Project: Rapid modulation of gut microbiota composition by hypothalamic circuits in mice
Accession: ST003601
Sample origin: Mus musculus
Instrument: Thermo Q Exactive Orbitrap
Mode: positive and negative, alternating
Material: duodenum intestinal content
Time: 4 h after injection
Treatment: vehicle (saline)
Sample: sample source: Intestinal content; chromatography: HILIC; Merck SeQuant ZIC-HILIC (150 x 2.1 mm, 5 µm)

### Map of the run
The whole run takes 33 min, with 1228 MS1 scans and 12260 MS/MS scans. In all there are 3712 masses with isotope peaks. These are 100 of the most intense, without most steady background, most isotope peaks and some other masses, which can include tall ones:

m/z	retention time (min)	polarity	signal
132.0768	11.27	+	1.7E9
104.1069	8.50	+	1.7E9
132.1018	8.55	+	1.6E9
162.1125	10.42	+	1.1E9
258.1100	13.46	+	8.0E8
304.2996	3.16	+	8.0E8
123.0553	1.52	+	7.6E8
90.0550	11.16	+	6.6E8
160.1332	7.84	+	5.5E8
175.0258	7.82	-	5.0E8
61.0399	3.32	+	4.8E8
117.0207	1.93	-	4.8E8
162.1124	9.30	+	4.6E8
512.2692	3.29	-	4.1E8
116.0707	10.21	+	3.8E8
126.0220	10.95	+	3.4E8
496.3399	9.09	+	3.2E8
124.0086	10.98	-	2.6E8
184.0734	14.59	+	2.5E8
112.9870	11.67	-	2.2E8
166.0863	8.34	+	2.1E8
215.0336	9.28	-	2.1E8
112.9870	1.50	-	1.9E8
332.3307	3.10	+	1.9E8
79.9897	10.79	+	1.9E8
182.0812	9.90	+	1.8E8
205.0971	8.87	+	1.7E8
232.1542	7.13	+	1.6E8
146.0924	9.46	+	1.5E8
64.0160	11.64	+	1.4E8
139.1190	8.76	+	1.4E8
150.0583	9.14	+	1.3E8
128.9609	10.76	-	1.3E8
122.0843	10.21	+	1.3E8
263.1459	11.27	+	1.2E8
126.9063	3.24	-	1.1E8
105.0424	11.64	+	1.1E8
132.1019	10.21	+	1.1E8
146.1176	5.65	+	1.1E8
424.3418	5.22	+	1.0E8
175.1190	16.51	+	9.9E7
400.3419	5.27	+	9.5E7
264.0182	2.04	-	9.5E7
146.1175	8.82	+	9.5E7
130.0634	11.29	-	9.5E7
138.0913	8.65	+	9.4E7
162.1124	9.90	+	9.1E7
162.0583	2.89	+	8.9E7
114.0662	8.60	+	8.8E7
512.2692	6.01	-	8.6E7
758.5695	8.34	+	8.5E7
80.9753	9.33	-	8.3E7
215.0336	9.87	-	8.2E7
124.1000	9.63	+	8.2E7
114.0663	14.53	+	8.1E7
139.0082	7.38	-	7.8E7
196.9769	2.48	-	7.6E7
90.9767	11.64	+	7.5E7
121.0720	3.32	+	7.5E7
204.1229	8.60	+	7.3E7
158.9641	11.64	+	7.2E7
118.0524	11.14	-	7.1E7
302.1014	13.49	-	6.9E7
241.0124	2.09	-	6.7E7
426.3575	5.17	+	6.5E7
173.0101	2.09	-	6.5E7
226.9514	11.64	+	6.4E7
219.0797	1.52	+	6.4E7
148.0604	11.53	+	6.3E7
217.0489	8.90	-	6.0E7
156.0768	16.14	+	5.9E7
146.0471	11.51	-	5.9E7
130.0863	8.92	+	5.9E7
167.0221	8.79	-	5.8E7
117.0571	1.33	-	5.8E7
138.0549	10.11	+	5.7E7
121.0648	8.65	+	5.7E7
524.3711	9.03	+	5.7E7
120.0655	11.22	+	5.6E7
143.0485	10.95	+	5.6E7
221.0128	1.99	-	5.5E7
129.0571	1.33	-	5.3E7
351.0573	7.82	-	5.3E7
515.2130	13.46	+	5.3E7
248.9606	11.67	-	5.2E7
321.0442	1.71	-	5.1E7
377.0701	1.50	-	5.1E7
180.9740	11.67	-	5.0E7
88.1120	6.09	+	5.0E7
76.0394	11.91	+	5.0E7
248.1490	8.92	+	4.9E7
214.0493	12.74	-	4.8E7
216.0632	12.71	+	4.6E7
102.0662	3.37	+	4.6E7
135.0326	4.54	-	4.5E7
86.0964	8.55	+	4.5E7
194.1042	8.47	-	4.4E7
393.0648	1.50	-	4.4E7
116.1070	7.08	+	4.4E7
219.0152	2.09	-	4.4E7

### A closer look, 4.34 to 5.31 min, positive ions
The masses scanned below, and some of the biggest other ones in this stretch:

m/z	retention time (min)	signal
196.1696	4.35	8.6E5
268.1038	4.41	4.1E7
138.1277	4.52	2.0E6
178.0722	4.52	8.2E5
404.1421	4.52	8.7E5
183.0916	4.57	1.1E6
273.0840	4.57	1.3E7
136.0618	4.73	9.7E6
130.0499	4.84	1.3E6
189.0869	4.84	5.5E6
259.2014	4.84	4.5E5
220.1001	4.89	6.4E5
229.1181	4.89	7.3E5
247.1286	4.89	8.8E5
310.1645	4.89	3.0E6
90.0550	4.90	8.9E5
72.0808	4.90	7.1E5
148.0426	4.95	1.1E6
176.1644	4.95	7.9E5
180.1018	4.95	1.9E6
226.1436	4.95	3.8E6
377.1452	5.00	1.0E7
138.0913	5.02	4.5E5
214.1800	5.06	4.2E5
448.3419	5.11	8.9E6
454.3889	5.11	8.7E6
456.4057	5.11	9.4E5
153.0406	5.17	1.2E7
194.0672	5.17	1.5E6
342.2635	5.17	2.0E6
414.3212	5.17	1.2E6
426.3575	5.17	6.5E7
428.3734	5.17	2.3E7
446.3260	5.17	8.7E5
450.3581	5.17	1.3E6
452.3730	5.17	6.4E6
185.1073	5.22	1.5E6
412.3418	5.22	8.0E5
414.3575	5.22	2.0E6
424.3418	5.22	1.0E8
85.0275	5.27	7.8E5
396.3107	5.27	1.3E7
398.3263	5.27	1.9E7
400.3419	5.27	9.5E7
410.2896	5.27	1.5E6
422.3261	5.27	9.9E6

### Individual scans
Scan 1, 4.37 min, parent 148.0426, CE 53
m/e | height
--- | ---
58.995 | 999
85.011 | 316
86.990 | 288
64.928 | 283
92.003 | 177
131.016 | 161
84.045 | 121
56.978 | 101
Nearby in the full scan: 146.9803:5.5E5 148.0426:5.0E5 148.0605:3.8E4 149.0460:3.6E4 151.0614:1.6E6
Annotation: The ion is C5H10NO2S+. (p = 1.00). Likely class: Carboxylic acids and derivatives.
Fragment ions:
  131.016 C5H7O2S+
  86.990 C3H3OS+
  85.011 C4H5S+
  84.045 C4H6NO+
  58.995 C2H3S+

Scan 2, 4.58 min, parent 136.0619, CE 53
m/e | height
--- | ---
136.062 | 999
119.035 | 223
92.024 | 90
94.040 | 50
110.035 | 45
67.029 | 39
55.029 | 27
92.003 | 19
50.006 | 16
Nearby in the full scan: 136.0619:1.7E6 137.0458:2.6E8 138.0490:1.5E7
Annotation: [M+H]+ of Adenine (C5H5N5); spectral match. n1c[nH]c2ncnc-2c1N. Compound class: Organoheterocyclic compounds / Imidazopyrimidines.
Fragment ions:
  136.062 C5H6N5+ (precursor)
  119.035 C5H3N4+
  94.040 C4H4N3+
  92.024 C4H2N3+
  67.029 C3H3N2+
  55.029 C2H3N2+

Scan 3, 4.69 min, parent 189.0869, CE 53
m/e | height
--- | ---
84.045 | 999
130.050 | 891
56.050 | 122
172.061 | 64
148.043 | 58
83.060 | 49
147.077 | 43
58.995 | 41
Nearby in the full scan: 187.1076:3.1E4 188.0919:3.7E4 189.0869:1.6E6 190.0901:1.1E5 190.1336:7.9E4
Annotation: [M+H]+, C7H12N2O4, C(CCC(=N)O)(N=C(C)O)C(=O)O, Aceglutamide [level 2]. Compound class: Organic acids and derivatives > Carboxylic acids and derivatives.
Fragment ions:
  172.061 C7H10NO4+
  147.077 C5H11N2O3+
  130.050 C5H8NO3+
  84.045 C4H6NO+
  83.060 C4H7N2+
  56.050 C3H6N+

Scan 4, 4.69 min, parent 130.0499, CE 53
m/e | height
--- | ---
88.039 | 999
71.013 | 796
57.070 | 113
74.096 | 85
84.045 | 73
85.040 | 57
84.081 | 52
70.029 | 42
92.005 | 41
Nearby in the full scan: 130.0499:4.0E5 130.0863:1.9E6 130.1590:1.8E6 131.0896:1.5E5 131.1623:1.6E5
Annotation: Elutes with scan 3, which has this ion among its fragments, so it may be a piece broken off in the ion source. From this scan alone: The ion is C5H8NO3+. Possibly formed in the source. (p = 1.00).
Fragment ions:
  88.039 C3H6NO2+
  84.045 C4H6NO+
  71.013 C3H3O2+
  70.029 C3H4NO+

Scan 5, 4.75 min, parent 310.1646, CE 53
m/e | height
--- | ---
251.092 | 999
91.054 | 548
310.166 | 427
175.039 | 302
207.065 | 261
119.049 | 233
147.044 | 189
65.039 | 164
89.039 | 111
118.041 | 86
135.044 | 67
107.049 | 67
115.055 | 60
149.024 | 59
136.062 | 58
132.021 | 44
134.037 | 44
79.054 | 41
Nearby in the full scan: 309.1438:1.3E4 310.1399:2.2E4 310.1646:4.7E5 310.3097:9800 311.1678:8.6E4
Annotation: Level 2: Sinapine | C16H24NO5 | [M]+ | COc1cc(C=CC(=O)OCC[N+](C)(C)C)cc(OC)c1O.
Fragment ions:
  310.166 C16H24NO5+ (precursor)
  251.092 C13H15O5+ (*CCOC(=O)C=Cc1cc(OC)c(O)c(OC)c1)
  207.065 C11H11O4+ (*C(=O)C=Cc1cc(OC)c(O)c(OC)c1)
  149.024 C8H5O3+
  147.044 C9H7O2+ coumaroyl acylium
  135.044 C8H7O2+
  119.049 C8H7O+
  115.055 C9H7+
  107.049 C7H7O+
  91.054 C7H7+ benzyl/tropylium
  89.039 C7H5+
  79.054 C6H7+
  65.039 C5H5+

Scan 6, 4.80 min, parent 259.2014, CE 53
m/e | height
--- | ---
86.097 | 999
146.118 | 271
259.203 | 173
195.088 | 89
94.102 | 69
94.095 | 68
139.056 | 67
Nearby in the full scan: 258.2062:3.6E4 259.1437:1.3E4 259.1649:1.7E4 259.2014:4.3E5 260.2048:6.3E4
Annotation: The ion is C13H27N2O3+. (p = 0.95). Likely class: Carboxylic acids and derivatives.
Ranked candidates for C13H26N2O3 [M+H]+:
  0.13 Leu-leu-ome, COC(=O)C(CC(C)C)NC(=O)C(N)CC(C)C
  0.87 something else
Fragment ions:
  259.203 C13H27N2O3+ (precursor)
  146.118 C7H16NO2+
  86.097 C5H12N+

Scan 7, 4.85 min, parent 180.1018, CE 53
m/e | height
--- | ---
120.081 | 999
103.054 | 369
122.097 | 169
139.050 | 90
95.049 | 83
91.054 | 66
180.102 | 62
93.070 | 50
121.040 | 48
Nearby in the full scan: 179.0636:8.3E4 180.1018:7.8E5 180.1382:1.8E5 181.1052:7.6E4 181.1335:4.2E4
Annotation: Likely formula C10H13NO2 ([M+H]+, ion C10H14NO2+). (p = 0.98).
Ranked candidates for C10H13NO2 [M+H]+:
  0.38 Methyl l-phenylalaninate, COC(=O)C(N)Cc1ccccc1
  0.62 something else
Fragment ions:
  180.102 C10H14NO2+ (precursor)
  122.097 C8H12N+
  120.081 C8H10N+
  103.054 C8H7+
  95.049 C6H7O+
  93.070 C7H9+
  91.054 C7H7+

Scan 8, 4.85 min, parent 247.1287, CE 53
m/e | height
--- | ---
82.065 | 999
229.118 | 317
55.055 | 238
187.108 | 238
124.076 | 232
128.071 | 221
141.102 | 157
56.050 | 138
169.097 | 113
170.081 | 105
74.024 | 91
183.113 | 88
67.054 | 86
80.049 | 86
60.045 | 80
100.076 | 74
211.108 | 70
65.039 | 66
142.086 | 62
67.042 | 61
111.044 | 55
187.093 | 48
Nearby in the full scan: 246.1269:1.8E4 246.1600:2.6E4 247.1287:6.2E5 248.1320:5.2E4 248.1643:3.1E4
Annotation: Likely formula C10H18N2O5 ([M+H]+, ion C10H19N2O5+). (p = 1.00). Likely class: Carboxylic acids and derivatives.
Ranked candidates for C10H18N2O5 [M+H]+:
  0.13 CC(=O)NCC(O)CCC(NC(C)=O)C(=O)O (in silico)
  0.87 something else
Fragment ions:
  229.118 C10H17N2O4+
  211.108 C10H15N2O3+
  187.108 C8H15N2O3+
  183.113 C9H15N2O2+
  170.081 C8H12NO3+
  169.097 C8H13N2O2+
  142.086 C7H12NO2+
  141.102 C7H13N2O+
  128.071 C6H10NO2+
  124.076 C7H10NO+
  111.044 C6H7O2+
  100.076 C5H10NO+
  82.065 C5H8N+
  80.049 C5H6N+
  74.024 C2H4NO2+
  67.054 C5H7+
  65.039 C5H5+
  60.045 C2H6NO+
  56.050 C3H6N+
  55.055 C4H7+

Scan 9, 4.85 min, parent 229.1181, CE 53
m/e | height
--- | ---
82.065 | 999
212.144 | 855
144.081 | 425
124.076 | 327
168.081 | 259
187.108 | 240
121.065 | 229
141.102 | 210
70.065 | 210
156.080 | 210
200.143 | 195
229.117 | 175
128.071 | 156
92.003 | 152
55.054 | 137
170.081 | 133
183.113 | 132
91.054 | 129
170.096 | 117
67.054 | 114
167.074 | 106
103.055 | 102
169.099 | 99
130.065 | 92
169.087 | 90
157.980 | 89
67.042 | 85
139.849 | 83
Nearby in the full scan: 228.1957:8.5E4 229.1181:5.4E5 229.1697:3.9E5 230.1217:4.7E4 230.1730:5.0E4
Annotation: Appears at about the same time as scan 8, which has this ion among its fragments, so it may be a piece broken off in the ion source. Without that clue: The ion is C10H17N2O4+. This scan alone may not settle the call. (p = 0.96).
Fragment ions:
  229.117 C10H17N2O4+ (precursor)
  187.108 C8H15N2O3+
  183.113 C9H15N2O2+
  170.081 C8H12NO3+
  141.102 C7H13N2O+
  130.065 C9H8N+
  128.071 C6H10NO2+
  124.076 C7H10NO+
  121.065 C8H9O+
  103.055 C8H7+
  91.054 C7H7+
  82.065 C5H8N+
  70.065 C4H8N+
  67.054 C5H7+
  55.054 C4H7+

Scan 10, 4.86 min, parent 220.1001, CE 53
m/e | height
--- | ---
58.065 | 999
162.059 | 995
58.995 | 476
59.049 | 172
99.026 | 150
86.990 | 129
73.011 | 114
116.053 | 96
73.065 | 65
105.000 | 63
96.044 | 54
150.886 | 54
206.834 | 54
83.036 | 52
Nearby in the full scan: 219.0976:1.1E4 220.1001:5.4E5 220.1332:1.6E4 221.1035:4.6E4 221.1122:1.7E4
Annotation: Likely formula C9H17NO3S ([M+H]+, ion C9H18NO3S+). (p = 0.95). Likely class: Carboxylic acids and derivatives.
Fragment ions:
  162.059 C6H12NO2S+
  116.053 C5H10NS+
  105.000 C3H5O2S+
  99.026 C5H7S+
  96.044 C5H6NO+
  86.990 C3H3OS+
  73.065 C4H9O+
  73.011 C3H5S+
  59.049 C3H7O+
  58.995 C2H3S+
  58.065 C3H8N+

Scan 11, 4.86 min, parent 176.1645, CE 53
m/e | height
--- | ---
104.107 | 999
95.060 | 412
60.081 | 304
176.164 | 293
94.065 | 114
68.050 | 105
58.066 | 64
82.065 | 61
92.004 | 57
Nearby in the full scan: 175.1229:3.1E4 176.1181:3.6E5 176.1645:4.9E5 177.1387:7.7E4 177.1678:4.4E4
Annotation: The ion is C9H22NO2+. (p = 1.00).
Ranked candidates for C9H22NO2 [M]+:
  0.18 2-(1-hydroxybutoxy)ethyl-trimethylazanium, CCCC(O)OCC[N+](C)(C)C
  0.05 CC(C)(CO)OCC[N+](C)(C)C (in silico)
  0.77 something else
Fragment ions:
  176.164 C9H22NO2+ (precursor)
  104.107 C5H14NO+
  82.065 C5H8N+
  68.050 C4H6N+
  60.081 C3H10N+
  58.066 C3H8N+

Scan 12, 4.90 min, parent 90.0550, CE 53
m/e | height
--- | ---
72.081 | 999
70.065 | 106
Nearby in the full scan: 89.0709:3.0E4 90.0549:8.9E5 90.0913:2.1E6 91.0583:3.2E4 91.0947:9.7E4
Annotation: The ion is C3H8NO2+. Much of the strong signal is not assigned to this ion. The spectrum may be mixed.

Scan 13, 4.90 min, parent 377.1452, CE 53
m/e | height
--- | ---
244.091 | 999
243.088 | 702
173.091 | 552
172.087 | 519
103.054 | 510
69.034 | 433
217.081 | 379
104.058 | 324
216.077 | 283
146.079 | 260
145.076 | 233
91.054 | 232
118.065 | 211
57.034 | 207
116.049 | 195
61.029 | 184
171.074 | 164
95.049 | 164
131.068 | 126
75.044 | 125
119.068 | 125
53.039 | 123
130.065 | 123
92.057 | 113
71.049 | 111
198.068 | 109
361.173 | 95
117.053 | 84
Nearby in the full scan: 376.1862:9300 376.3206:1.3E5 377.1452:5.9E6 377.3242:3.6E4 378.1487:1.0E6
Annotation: The ion is C17H21N4O6+. (p = 0.99). Likely class: Pteridines and derivatives.
Fragment ions:
  243.088 C12H11N4O2+
  216.077 C11H10N3O2+
  198.068 C13H10O2+•
  172.087 C10H10N3+
  145.076 C9H9N2+
  130.065 C9H8N+
  118.065 C8H8N+
  116.049 C8H6N+
  103.054 C8H7+
  95.049 C6H7O+
  91.054 C7H7+
  75.044 C3H7O2+
  71.049 C4H7O+
  69.034 C4H5O+
  61.029 C2H5O2+
  57.034 C3H5O+
  53.039 C4H5+

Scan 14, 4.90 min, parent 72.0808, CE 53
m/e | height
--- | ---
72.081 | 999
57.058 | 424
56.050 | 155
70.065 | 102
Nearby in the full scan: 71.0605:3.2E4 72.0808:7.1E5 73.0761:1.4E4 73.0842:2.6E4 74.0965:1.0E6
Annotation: The ion is C4H10N+. (p = 1.00).
Fragment ions:
  72.081 C4H10N+ (precursor)
  56.050 C3H6N+

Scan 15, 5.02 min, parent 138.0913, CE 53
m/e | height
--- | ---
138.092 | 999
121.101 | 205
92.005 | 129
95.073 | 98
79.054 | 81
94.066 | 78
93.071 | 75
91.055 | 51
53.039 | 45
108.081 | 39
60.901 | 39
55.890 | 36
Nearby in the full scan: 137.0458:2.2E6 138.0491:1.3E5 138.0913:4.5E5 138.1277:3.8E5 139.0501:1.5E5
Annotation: The ion is C8H12NO+. (p = 0.97) The spectrum may be mixed.
Fragment ions:
  138.092 C8H12NO+ (precursor)
  108.081 C7H10N+
  94.066 C6H8N+
  93.071 C7H9+
  91.055 C7H7+
  79.054 C6H7+
  53.039 C4H5+

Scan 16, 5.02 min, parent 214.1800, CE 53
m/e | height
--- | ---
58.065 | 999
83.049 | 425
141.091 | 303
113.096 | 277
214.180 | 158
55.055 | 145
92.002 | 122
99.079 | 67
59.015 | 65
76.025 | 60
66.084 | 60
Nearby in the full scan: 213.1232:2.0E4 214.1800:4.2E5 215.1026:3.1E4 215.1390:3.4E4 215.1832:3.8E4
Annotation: Likely formula C12H23NO2 ([M+H]+, ion C12H24NO2+). (p = 0.91).
Fragment ions:
  214.180 C12H24NO2+ (precursor)
  141.091 C8H13O2+
  113.096 C7H13O+
  83.049 C5H7O+
  58.065 C3H8N+
  55.055 C4H7+

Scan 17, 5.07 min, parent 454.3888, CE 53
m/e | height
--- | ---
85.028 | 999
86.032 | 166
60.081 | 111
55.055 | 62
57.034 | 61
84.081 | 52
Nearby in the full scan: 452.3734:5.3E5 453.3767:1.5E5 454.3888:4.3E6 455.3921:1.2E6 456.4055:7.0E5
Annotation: The ion is C27H52NO4+. (p = 1.00). Likely class: Fatty Acyls.
Fragment ions:
  85.028 C4H5O2+
  84.081 C5H10N+
  60.081 C3H10N+
  57.034 C3H5O+
  55.055 C4H7+

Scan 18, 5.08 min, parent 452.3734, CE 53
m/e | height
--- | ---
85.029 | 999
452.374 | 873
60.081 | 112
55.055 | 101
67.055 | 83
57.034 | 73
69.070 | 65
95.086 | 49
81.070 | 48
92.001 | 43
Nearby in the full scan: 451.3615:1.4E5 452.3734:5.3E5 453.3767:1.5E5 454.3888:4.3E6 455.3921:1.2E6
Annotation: The ion is C27H50NO4+. (p = 1.00). Likely class: Fatty Acyls.
Fragment ions:
  452.374 C27H50NO4+ (precursor)
  95.086 C7H11+
  85.029 C4H5O2+
  81.070 C6H9+
  69.070 C5H9+
  67.055 C5H7+
  60.081 C3H10N+
  57.034 C3H5O+
  55.055 C4H7+

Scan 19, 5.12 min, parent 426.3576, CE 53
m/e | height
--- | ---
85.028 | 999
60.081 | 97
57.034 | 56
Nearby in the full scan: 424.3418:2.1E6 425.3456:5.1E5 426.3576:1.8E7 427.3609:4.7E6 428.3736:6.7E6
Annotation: The ion is C25H48NO4+. (p = 1.00). Likely class: Fatty Acyls.
Fragment ions:
  85.028 C4H5O2+
  60.081 C3H10N+
  57.034 C3H5O+

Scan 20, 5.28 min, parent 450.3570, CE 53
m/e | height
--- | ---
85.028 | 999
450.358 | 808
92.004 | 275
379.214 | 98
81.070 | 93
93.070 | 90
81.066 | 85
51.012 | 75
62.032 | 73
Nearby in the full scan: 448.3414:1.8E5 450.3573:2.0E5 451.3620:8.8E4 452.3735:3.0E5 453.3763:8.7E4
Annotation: A weak lead: CAR 20:3, C27H48NO4, [M]+. (p = 0.61).
Fragment ions:
  450.358 C27H48NO4+ (precursor)
  93.070 C7H9+
  85.028 C4H5O2+
  81.070 C6H9+

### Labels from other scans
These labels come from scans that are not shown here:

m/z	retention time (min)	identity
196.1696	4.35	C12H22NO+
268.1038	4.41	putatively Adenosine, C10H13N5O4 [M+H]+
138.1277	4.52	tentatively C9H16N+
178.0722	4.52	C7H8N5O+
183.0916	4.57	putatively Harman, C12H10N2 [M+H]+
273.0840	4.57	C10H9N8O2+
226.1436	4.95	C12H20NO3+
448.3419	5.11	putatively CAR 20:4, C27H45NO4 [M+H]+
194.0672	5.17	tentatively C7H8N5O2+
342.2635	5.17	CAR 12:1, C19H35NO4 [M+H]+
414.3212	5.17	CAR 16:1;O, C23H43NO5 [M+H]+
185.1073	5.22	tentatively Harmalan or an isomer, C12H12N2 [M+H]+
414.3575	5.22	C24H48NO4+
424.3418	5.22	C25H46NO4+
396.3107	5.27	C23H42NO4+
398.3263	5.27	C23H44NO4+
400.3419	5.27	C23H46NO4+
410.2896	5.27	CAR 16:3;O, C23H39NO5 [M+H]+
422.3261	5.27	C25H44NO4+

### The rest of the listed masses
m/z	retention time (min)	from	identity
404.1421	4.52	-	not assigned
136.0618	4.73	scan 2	putatively Adenine, C5H5N5 [M+H]+
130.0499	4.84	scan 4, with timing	C5H8NO3+, probably an in-source fragment of the molecule that gives 189.0869 (putatively Aceglutamide)
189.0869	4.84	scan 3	putatively Aceglutamide, C7H12N2O4 [M+H]+
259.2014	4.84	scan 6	C13H27N2O3+
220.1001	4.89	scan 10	probably C9H17NO3S [M+H]+
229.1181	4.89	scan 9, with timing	C10H17N2O4+, probably an in-source fragment of the molecule that gives 247.1286 (C10H18N2O5)
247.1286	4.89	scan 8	probably C10H18N2O5 [M+H]+
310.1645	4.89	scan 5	putatively Sinapine, C16H24NO5 [M]+
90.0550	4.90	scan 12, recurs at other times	probably C3H8NO2+ (the spectrum may be mixed) (perhaps background, or a peak's tail)
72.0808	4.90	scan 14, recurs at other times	C4H10N+ (perhaps background, or a peak's tail)
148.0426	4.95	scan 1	C5H10NO2S+
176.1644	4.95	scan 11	C9H22NO2+
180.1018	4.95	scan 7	probably C10H13NO2 [M+H]+
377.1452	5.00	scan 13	C17H21N4O6+
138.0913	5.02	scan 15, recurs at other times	C8H12NO+ (the spectrum may be mixed) (perhaps background, or a peak's tail)
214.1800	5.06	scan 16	probably C12H23NO2 [M+H]+
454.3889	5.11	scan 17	C27H52NO4+
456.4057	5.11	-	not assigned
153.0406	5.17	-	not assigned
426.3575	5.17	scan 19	C25H48NO4+
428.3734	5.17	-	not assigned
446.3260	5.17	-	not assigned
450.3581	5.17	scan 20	tentatively CAR 20:3, C27H48NO4 [M]+
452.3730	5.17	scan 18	C27H50NO4+
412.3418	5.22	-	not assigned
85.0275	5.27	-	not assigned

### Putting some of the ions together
- At 4.84 min, 2 masses probably come from one molecule, putatively Aceglutamide (C7H12N2O4): 189.0869 [M+H]+ and 130.0499 fragment.
- At 4.89 min, 2 masses probably come from one molecule, C10H18N2O5: 247.1286 [M+H]+ and 229.1181 fragment.